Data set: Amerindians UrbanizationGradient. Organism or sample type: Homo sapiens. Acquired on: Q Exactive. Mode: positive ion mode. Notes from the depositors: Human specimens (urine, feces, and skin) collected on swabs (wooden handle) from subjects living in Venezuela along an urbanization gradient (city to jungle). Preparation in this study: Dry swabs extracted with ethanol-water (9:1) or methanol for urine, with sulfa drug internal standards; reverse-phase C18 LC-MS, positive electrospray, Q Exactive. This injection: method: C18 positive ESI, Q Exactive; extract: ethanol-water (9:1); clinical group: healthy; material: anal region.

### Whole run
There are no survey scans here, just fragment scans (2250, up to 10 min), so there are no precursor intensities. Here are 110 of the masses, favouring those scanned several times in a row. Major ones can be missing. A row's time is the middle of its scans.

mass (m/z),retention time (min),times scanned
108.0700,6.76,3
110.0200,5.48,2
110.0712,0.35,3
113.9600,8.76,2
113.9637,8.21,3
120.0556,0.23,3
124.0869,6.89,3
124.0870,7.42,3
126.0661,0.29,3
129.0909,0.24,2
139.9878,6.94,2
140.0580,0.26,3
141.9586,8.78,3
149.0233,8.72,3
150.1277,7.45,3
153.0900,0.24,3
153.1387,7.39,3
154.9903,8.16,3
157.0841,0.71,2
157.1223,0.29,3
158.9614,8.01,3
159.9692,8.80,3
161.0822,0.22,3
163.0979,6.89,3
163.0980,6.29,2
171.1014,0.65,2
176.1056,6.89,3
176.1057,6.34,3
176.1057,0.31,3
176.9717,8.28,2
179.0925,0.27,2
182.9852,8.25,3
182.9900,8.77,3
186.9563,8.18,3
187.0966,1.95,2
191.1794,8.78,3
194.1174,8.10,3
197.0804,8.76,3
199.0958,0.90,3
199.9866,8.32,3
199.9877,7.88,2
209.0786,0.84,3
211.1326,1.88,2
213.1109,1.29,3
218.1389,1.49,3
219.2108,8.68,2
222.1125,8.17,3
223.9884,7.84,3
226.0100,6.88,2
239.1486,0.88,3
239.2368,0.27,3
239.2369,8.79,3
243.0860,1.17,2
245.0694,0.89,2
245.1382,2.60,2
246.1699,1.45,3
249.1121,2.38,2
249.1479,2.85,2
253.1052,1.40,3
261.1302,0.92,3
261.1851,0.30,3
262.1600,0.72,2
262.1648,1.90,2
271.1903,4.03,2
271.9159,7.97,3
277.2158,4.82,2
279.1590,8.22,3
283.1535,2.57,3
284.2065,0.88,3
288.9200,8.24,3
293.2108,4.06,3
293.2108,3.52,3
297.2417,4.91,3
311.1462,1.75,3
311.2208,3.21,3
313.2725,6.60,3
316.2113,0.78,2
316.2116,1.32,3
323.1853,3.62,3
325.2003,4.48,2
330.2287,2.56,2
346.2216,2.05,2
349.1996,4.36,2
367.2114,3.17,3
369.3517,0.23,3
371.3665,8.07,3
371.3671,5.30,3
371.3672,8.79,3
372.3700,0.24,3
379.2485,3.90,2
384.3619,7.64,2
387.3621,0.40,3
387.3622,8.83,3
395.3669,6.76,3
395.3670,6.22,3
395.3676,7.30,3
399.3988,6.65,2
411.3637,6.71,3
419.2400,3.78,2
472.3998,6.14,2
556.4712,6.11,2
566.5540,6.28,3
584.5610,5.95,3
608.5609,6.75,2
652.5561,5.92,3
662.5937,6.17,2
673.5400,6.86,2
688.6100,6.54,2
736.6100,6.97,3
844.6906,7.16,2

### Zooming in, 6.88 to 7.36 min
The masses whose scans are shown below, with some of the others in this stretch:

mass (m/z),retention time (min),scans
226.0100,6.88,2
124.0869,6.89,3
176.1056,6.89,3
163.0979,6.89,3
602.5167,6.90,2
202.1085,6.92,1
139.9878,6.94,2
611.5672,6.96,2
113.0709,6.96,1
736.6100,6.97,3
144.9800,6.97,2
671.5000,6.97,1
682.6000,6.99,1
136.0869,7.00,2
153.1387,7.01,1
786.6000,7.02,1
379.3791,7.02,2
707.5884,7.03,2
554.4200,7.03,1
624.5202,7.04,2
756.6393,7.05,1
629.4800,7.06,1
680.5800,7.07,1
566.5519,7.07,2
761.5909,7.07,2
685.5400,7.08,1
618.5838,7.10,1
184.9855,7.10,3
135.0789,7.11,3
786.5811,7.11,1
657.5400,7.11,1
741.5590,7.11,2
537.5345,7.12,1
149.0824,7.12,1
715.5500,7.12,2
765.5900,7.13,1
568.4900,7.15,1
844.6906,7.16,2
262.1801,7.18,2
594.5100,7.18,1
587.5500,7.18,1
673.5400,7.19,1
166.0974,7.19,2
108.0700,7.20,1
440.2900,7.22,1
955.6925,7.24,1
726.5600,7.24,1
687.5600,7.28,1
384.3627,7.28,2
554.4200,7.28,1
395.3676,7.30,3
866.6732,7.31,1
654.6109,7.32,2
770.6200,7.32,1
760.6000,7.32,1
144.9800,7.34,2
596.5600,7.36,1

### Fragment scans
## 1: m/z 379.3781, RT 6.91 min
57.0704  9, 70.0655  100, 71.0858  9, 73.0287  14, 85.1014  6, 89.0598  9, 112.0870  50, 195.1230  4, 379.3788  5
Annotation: Small ions: 89.0598 C4H9O2+, 85.1014 C6H13+, 73.0287 C3H5O2+, 71.0858 C5H11+, 70.0655 C4H8N+, 57.0704 C4H9+. Possible markers: 70.0655 (proline immonium). Formula: undetermined. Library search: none.

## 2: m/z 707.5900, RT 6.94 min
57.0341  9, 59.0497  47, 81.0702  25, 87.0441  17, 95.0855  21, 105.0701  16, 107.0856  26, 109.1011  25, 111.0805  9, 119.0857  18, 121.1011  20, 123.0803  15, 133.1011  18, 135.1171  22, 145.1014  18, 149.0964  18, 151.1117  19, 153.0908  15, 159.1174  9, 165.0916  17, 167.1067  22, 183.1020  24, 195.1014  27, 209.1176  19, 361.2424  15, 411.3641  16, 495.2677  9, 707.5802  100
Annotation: Small ions: 159.1174 C12H15+, 145.1014 C11H13+, 135.1171 C10H15+, 119.0857 C9H11+, 109.1011 C8H13+, 107.0856 C8H11+, 105.0701 C8H9+, 95.0855 C7H11+, 87.0441 C4H7O2+, 81.0702 C6H9+, 59.0497 C3H7O+, 57.0341 C3H5O+. Formula: undetermined. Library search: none.

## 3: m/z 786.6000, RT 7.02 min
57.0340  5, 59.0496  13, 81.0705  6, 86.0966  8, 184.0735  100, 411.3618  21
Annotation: [M+H]+ of PC 36:2, C44H84NO8P (rule-based lipid annotation).
Assigned peaks:
  m/z 57.0340 C3H5O+
  m/z 59.0496 C3H7O+
  m/z 81.0705 C6H9+
  m/z 86.0966 C5H12N+
  m/z 184.0735 C5H15NO4P+
  m/z 411.3618 C29H47O+

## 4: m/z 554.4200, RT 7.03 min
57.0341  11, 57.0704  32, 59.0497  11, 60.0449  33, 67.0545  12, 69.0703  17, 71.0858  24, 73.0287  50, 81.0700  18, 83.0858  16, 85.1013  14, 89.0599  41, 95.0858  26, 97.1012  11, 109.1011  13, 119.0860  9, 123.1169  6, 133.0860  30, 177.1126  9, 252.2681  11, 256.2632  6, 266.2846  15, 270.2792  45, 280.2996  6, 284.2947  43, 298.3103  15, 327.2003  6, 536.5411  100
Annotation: Small ions: 123.1169 C9H15+, 119.0860 C9H11+, 109.1011 C8H13+, 97.1012 C7H13+, 95.0858 C7H11+, 89.0599 C4H9O2+, 85.1013 C6H13+, 83.0858 C6H11+, 81.0700 C6H9+, 73.0287 C3H5O2+, 71.0858 C5H11+, 69.0703 C5H9+, 67.0545 C5H7+, 60.0449 C2H6NO+, 59.0497 C3H7O+, 57.0704 C4H9+, 57.0341 C3H5O+. Possible markers: 89.0599 (polyethylene glycol unit). Formula: undetermined. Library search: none.

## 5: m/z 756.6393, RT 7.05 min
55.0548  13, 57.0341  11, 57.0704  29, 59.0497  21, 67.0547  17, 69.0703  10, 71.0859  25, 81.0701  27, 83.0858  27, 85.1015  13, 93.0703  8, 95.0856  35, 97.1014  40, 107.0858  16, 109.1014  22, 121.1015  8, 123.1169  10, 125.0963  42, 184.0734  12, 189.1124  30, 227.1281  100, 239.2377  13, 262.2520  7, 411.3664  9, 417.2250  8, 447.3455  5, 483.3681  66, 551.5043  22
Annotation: Best ion formula, uncertain: C44H86NO8+.
Assigned peaks:
  m/z 55.0548 C4H7+
  m/z 57.0341 C3H5O+
  m/z 57.0704 C4H9+
  m/z 59.0497 C3H7O+
  m/z 67.0547 C5H7+
  m/z 69.0703 C5H9+
  m/z 71.0859 C5H11+
  m/z 81.0701 C6H9+
  m/z 83.0858 C6H11+
  m/z 85.1015 C6H13+
  m/z 93.0703 C7H9+
  m/z 95.0856 C7H11+
  m/z 97.1014 C7H13+
  m/z 107.0858 C8H11+
  m/z 109.1014 C8H13+
  m/z 123.1169 C9H15+
  m/z 189.1124 C9H17O4+
  m/z 227.1281 C12H19O4+
  m/z 239.2377 C16H31O+
  m/z 262.2520 C18H32N+
  m/z 483.3681 C28H51O6+
  m/z 551.5043 C35H67O4+

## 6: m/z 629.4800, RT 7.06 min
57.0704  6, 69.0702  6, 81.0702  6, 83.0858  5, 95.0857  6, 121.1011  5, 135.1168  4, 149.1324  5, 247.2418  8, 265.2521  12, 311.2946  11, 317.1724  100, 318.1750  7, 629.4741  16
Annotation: Small ions: 149.1324 C11H17+, 95.0857 C7H11+, 81.0702 C6H9+, 69.0702 C5H9+, 57.0704 C4H9+. Formula: undetermined. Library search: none.

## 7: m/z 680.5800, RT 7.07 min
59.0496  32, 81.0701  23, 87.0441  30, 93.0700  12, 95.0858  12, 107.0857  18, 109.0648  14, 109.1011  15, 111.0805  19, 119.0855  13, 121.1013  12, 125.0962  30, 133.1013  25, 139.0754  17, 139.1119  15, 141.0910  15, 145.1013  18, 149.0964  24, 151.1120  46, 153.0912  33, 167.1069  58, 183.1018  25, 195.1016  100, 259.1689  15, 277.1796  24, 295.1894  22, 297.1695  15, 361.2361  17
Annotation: Ranked ion formulas (unconfirmed): C41H78NO6+, score 0.52. Top candidate: [M+NH4]+ of C41H74O6. If C41H78NO6+: fragments: 361.2361 C22H33O4+, 297.1695 C16H25O5+, 295.1894 C17H27O4+, 277.1796 C17H25O3+, 259.1689 C17H23O2+, 195.1016 C11H15O3+, 183.1018 C10H15O3+, 167.1069 C10H15O2+, 153.0912 C9H13O2+, 151.1120 C10H15O+, 149.0964 C10H13O+, 145.1013 C11H13+, 141.0910 C8H13O2+, 139.1119 C9H15O+, 139.0754 C8H11O2+, 119.0855 C9H11+, 111.0805 C7H11O+, 109.1011 C8H13+, 109.0648 C7H9O+, 107.0857 C8H11+, 95.0858 C7H11+, 93.0700 C7H9+, 87.0441 C4H7O2+, 81.0701 C6H9+, 59.0496 C3H7O+. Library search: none.

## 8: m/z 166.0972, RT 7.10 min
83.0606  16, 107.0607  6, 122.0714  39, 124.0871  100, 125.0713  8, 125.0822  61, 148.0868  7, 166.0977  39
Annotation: Ion C8H12N3O+, likely [M+H]+ of C8H11N3O; structure open.
Ranked candidates for C8H11N3O [M+H]+:
  5% N-[(2-methylpyrimidin-4-yl)methyl]acetamide, CC(=O)NCc1ccnc(C)n1
  5% CC(=O)Cc1cnc(C)nc1N (in silico)
  3% Cc1ncc(CCC=O)c(N)n1 (in silico)
  87% something else
Assigned peaks:
  m/z 83.0606 C4H7N2+ loss of C4H5NO
  m/z 107.0607 C6H7N2+ loss of C2H5NO
  m/z 122.0714 C6H8N3+ loss of C2H4O
  m/z 124.0871 C6H10N3+ loss of C2H2O
  m/z 125.0713 C6H9N2O+ loss of C2H3N
  m/z 148.0868 C8H10N3+ loss of H2O
  m/z 166.0977 precursor

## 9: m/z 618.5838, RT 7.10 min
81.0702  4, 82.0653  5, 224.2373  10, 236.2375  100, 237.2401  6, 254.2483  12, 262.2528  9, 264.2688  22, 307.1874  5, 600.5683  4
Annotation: A weak lead: Cer 40:3;O2, C40H75NO3, [M+H]+.
Assigned peaks:
  m/z 81.0702 C6H9+
  m/z 82.0653 C5H8N+
  m/z 224.2373 C15H30N+
  m/z 236.2375 C16H30N+
  m/z 254.2483 C16H32NO+
  m/z 262.2528 C18H32N+
  m/z 264.2688 C18H34N+
  m/z 600.5683 C40H74NO2+ loss of H2O

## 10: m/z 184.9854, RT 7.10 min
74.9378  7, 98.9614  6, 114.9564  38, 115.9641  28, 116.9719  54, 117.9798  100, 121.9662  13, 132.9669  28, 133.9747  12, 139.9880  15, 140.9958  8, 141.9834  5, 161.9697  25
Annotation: Reads as inorganic or metal-containing ion.

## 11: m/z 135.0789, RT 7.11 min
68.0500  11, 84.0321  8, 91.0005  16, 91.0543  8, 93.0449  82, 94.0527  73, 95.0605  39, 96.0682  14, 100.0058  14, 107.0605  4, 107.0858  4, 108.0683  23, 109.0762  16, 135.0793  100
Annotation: Precursor loses HCN to 108.0683. Small ions: 95.0605 C5H7N2+, 93.0449 C5H5N2+, 91.0543 C7H7+, 68.0500 C4H6N+. Formula: undetermined. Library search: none.

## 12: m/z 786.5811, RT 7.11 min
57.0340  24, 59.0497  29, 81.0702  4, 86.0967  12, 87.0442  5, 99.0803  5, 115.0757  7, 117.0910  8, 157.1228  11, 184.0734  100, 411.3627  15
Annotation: Small ions: 157.1228 C9H17O2+, 87.0442 C4H7O2+, 86.0967 C5H12N+, 59.0497 C3H7O+, 57.0340 C3H5O+. Formula: undetermined. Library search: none.

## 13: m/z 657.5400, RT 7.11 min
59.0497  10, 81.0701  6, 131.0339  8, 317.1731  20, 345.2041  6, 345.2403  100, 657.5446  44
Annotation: Small ions: 81.0701 C6H9+, 59.0497 C3H7O+. Ranked ion formulas (unconfirmed): C37H73N2O7+, score 0.25. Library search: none.

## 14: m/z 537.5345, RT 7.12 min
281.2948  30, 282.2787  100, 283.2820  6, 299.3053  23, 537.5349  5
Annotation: Tentatively N-[2-(hexadecanoylamino)ethyl]hexadecanamide, CCCCCCCCCCCCCCCC(=O)NCCNC(=O)CCCCCCCCCCCCCCC or a related isomer (C34H68N2O2, [M+H]+). Likely class: Fatty Acyls.
Assigned peaks:
  m/z 281.2948 C18H37N2+
  m/z 282.2787 C18H36NO+
  m/z 299.3053 C18H39N2O+
  m/z 537.5349 precursor

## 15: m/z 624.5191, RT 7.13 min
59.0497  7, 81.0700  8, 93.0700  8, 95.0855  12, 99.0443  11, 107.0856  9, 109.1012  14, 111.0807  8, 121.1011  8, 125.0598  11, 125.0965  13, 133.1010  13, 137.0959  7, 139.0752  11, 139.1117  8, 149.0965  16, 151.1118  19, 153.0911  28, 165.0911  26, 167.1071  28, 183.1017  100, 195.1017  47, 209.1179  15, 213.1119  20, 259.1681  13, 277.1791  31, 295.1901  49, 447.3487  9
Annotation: Best ion formula, uncertain: C37H70NO6+.
Assigned peaks:
  m/z 59.0497 C3H7O+
  m/z 81.0700 C6H9+
  m/z 93.0700 C7H9+
  m/z 95.0855 C7H11+
  m/z 99.0443 C5H7O2+
  m/z 107.0856 C8H11+
  m/z 109.1012 C8H13+
  m/z 111.0807 C7H11O+
  m/z 125.0598 C7H9O2+
  m/z 137.0959 C9H13O+
  m/z 139.0752 C8H11O2+
  m/z 139.1117 C9H15O+
  m/z 149.0965 C10H13O+
  m/z 151.1118 C10H15O+
  m/z 153.0911 C9H13O2+
  m/z 165.0911 C10H13O2+
  m/z 167.1071 C10H15O2+
  m/z 183.1017 C10H15O3+
  m/z 195.1017 C11H15O3+
  m/z 209.1179 C12H17O3+
  m/z 213.1119 C11H17O4+
  m/z 259.1681 C17H23O2+
  m/z 277.1791 C17H25O3+
  m/z 295.1901 C17H27O4+

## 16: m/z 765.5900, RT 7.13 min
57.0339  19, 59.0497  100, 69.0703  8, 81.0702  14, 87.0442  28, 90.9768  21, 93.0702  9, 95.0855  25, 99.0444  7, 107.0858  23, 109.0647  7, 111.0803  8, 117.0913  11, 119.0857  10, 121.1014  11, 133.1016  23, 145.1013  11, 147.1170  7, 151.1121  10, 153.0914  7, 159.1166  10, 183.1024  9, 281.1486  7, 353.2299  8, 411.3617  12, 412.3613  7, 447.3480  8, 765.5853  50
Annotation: Small ions: 159.1166 C12H15+, 147.1170 C11H15+, 145.1013 C11H13+, 119.0857 C9H11+, 107.0858 C8H11+, 95.0855 C7H11+, 93.0702 C7H9+, 87.0442 C4H7O2+, 81.0702 C6H9+, 69.0703 C5H9+, 59.0497 C3H7O+, 57.0339 C3H5O+. Formula: undetermined. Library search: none.

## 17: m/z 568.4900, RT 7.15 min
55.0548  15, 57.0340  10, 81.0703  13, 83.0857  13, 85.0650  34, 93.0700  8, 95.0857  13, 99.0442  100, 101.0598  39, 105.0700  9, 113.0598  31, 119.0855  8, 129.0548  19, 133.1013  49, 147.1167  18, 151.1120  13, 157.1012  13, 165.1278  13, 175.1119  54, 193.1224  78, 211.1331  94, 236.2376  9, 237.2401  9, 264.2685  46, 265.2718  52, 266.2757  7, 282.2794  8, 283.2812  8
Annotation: Best ion formula, uncertain: C34H66NO5+. This scan alone may not settle the call.
Ranked candidates for C34H65NO5 [M+H]+:
  30% CC(C)CCCCCCCCCCCC(=O)OC(CCCCCCCCCCCC(C)C)CC(=O)NCC(=O)O
  70% something else
Assigned peaks:
  m/z 55.0548 C4H7+
  m/z 57.0340 C3H5O+
  m/z 81.0703 C6H9+
  m/z 83.0857 C6H11+
  m/z 85.0650 C5H9O+
  m/z 93.0700 C7H9+
  m/z 95.0857 C7H11+
  m/z 99.0442 C5H7O2+
  m/z 101.0598 C5H9O2+
  m/z 105.0700 C8H9+
  m/z 113.0598 C6H9O2+
  m/z 119.0855 C9H11+
  m/z 129.0548 C6H9O3+
  m/z 147.1167 C11H15+
  m/z 151.1120 C10H15O+
  m/z 157.1012 C12H13+
  m/z 165.1278 C11H17O+
  m/z 175.1119 C12H15O+
  m/z 193.1224 C12H17O2+
  m/z 211.1331 C12H19O3+
  m/z 236.2376 C16H30N+
  m/z 264.2685 C18H34N+
  m/z 282.2794 C18H36NO+

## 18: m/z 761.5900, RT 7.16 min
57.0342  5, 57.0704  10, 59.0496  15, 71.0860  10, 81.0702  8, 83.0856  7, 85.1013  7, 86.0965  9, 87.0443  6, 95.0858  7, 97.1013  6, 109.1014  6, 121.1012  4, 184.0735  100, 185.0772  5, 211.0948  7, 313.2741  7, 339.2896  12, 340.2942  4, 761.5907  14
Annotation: Small ions: 109.1014 C8H13+, 97.1013 C7H13+, 95.0858 C7H11+, 87.0443 C4H7O2+, 86.0965 C5H12N+, 85.1013 C6H13+, 83.0856 C6H11+, 81.0702 C6H9+, 71.0860 C5H11+, 59.0496 C3H7O+, 57.0704 C4H9+, 57.0342 C3H5O+. Formula: undetermined. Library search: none.

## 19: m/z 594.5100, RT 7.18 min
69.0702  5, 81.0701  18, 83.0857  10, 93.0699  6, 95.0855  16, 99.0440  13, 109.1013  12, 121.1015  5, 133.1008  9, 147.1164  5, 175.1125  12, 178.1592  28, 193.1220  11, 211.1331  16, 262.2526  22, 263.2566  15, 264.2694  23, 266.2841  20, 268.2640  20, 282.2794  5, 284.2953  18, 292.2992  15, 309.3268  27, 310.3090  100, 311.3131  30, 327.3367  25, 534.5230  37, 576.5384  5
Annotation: Best ion formula, uncertain: C36H68NO5+. This scan alone may not settle the call.
Assigned peaks:
  m/z 69.0702 C5H9+
  m/z 81.0701 C6H9+
  m/z 83.0857 C6H11+
  m/z 93.0699 C7H9+
  m/z 95.0855 C7H11+
  m/z 99.0440 C5H7O2+
  m/z 109.1013 C8H13+
  m/z 147.1164 C11H15+
  m/z 175.1125 C12H15O+
  m/z 178.1592 C12H20N+
  m/z 193.1220 C12H17O2+
  m/z 211.1331 C12H19O3+
  m/z 262.2526 C18H32N+
  m/z 264.2694 C18H34N+
  m/z 266.2841 C18H36N+
  m/z 268.2640 C17H34NO+
  m/z 282.2794 C18H36NO+
  m/z 284.2953 C18H38NO+
  m/z 292.2992 C20H38N+
  m/z 310.3090 C20H40NO+

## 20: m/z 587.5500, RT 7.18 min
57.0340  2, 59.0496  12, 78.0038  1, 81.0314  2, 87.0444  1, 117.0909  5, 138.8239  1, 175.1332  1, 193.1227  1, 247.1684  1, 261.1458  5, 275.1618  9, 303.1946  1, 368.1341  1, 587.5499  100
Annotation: Best ion formula, uncertain: C36H72N2NaO2+. This ion alone may not settle the call.
Assigned peaks:
  m/z 57.0340 C3H5O+
  m/z 59.0496 C3H7O+
  m/z 81.0314 C3H6NaO+
  m/z 87.0444 C4H7O2+
  m/z 117.0909 C6H13O2+
  m/z 193.1227 C12H17O2+
  m/z 587.5499 precursor

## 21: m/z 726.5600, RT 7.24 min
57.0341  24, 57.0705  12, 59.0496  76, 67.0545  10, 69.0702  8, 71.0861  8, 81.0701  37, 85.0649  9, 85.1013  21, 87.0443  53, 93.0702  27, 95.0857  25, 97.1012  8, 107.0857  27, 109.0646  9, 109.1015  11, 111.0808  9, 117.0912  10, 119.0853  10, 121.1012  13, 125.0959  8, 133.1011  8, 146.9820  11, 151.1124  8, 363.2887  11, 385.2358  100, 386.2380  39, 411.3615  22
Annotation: Small ions: 151.1124 C10H15O+, 119.0853 C9H11+, 111.0808 C7H11O+, 109.1015 C8H13+, 107.0857 C8H11+, 97.1012 C7H13+, 95.0857 C7H11+, 93.0702 C7H9+, 87.0443 C4H7O2+, 85.1013 C6H13+, 81.0701 C6H9+, 71.0861 C5H11+, 69.0702 C5H9+, 67.0545 C5H7+, 59.0496 C3H7O+, 57.0705 C4H9+, 57.0341 C3H5O+. Formula: undetermined. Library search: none.

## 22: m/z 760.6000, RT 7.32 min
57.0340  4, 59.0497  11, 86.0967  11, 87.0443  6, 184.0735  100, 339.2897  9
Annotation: Small ions: 87.0443 C4H7O2+, 86.0967 C5H12N+, 59.0497 C3H7O+. Formula: undetermined. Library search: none.

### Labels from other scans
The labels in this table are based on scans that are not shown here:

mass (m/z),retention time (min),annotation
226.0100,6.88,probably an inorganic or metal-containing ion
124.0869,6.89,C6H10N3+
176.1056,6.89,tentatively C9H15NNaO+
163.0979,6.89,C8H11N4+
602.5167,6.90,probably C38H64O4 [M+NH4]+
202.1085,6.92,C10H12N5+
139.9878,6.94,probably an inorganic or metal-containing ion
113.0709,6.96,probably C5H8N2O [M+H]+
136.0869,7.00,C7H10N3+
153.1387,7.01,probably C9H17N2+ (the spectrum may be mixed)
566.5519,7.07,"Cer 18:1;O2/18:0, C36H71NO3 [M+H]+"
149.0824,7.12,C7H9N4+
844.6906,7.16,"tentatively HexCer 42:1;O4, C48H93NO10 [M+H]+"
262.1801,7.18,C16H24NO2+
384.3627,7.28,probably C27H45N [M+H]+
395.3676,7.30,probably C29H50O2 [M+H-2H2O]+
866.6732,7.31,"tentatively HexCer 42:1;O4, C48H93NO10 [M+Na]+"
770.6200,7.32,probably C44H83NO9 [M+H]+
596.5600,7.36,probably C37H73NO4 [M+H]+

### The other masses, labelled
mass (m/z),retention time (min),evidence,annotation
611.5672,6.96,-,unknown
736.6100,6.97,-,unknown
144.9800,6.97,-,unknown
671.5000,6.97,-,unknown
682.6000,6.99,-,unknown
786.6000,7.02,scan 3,"PC 36:2, C44H84NO8P [M+H]+"
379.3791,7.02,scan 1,unknown
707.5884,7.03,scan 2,unknown
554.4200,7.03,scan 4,unknown
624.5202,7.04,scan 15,tentatively C37H70NO6+
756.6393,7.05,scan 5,tentatively C44H86NO8+
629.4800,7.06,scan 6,unknown
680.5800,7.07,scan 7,unknown
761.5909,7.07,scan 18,unknown
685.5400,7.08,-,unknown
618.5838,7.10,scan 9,"tentatively Cer 40:3;O2, C40H75NO3 [M+H]+"
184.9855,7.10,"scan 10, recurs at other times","probably an inorganic or metal-containing ion (perhaps background, or a peak's tail)"
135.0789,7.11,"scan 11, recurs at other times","unknown (perhaps background, or a peak's tail)"
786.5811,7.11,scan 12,unknown
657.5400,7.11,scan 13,unknown
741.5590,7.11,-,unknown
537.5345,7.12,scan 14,"tentatively N-[2-(hexadecanoylamino)ethyl]hexadecanamide or an isomer, C34H68N2O2 [M+H]+, usually a lab contaminant"
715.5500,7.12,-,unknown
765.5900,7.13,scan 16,unknown
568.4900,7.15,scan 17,tentatively C34H66NO5+
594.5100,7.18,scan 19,tentatively C36H68NO5+
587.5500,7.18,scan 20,tentatively C36H72N2NaO2+
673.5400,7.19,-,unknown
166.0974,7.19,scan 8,probably C8H11N3O [M+H]+
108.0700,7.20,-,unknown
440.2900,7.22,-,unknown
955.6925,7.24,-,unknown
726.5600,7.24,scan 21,unknown
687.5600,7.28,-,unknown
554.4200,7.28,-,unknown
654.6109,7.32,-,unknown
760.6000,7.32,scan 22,unknown
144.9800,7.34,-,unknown